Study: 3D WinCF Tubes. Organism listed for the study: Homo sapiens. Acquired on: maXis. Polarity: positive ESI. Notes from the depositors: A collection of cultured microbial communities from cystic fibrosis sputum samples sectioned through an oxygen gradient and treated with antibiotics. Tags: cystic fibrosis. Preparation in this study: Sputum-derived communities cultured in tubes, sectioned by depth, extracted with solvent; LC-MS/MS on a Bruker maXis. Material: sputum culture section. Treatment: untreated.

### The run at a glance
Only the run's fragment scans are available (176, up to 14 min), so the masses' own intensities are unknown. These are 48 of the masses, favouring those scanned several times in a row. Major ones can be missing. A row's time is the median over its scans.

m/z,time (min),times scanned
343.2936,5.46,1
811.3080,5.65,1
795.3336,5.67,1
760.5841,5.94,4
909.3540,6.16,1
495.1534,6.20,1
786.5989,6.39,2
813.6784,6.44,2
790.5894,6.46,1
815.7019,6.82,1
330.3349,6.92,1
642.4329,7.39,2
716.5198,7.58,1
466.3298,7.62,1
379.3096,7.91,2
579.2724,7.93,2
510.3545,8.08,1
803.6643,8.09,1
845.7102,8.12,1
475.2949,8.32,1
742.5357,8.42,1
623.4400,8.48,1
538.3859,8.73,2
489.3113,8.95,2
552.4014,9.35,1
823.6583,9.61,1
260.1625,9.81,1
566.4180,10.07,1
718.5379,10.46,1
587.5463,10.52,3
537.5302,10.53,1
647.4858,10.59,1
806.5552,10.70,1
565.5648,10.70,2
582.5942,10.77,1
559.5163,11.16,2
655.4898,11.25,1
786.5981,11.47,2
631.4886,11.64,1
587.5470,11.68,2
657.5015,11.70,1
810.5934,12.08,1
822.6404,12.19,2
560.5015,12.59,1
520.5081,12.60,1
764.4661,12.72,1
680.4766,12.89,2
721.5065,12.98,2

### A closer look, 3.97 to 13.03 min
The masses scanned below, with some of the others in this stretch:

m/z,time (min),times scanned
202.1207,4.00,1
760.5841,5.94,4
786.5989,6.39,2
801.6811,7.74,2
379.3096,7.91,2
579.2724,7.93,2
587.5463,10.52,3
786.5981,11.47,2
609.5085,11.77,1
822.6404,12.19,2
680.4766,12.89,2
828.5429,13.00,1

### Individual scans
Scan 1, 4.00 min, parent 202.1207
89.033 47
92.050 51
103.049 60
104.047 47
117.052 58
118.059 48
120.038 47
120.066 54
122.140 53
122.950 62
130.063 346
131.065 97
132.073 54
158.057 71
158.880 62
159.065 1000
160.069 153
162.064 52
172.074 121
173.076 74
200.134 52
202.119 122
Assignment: The ion is C13H16NO+. This scan alone may not settle the call. Much of the strong signal is not assigned to this ion.

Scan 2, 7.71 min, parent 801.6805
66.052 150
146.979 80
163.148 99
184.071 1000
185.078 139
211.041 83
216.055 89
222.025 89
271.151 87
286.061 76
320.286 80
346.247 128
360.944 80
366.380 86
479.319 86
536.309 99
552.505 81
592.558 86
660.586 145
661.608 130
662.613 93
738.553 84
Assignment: Best ion formula, uncertain: C46H94N2O6P+.

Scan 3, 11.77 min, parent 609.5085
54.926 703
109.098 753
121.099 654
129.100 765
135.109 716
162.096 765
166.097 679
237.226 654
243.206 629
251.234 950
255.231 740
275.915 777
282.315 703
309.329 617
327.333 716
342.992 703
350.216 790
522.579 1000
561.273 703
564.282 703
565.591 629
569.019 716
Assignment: Best ion formula, uncertain: C37H69O6+. Another ion of the same compound would help confirm this.

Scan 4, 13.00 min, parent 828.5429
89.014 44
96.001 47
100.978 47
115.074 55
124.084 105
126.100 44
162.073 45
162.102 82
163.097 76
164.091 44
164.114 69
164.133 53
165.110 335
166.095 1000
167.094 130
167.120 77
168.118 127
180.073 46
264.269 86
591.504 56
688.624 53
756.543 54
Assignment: Best ion formula, uncertain: C46H80NNaO8P+. Another ion of the same compound would help confirm this. (p = 0.57).
Assigned peaks:
- 115.074: C6H11O2+
- 163.097: C7H15O4+
- 164.091: C6H14NO4+
- 264.269: C18H34N+

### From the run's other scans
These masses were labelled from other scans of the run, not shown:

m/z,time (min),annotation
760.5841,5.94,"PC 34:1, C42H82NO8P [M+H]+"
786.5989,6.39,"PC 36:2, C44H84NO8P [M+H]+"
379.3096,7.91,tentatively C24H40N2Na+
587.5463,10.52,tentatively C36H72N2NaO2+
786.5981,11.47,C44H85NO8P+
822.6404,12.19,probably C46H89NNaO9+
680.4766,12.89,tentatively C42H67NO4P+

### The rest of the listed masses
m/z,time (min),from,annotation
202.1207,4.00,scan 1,probably C13H16NO+ (the spectrum may be mixed)
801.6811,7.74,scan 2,tentatively C46H94N2O6P+
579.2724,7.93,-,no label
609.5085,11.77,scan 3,tentatively C37H69O6+
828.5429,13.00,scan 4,tentatively C46H80NNaO8P+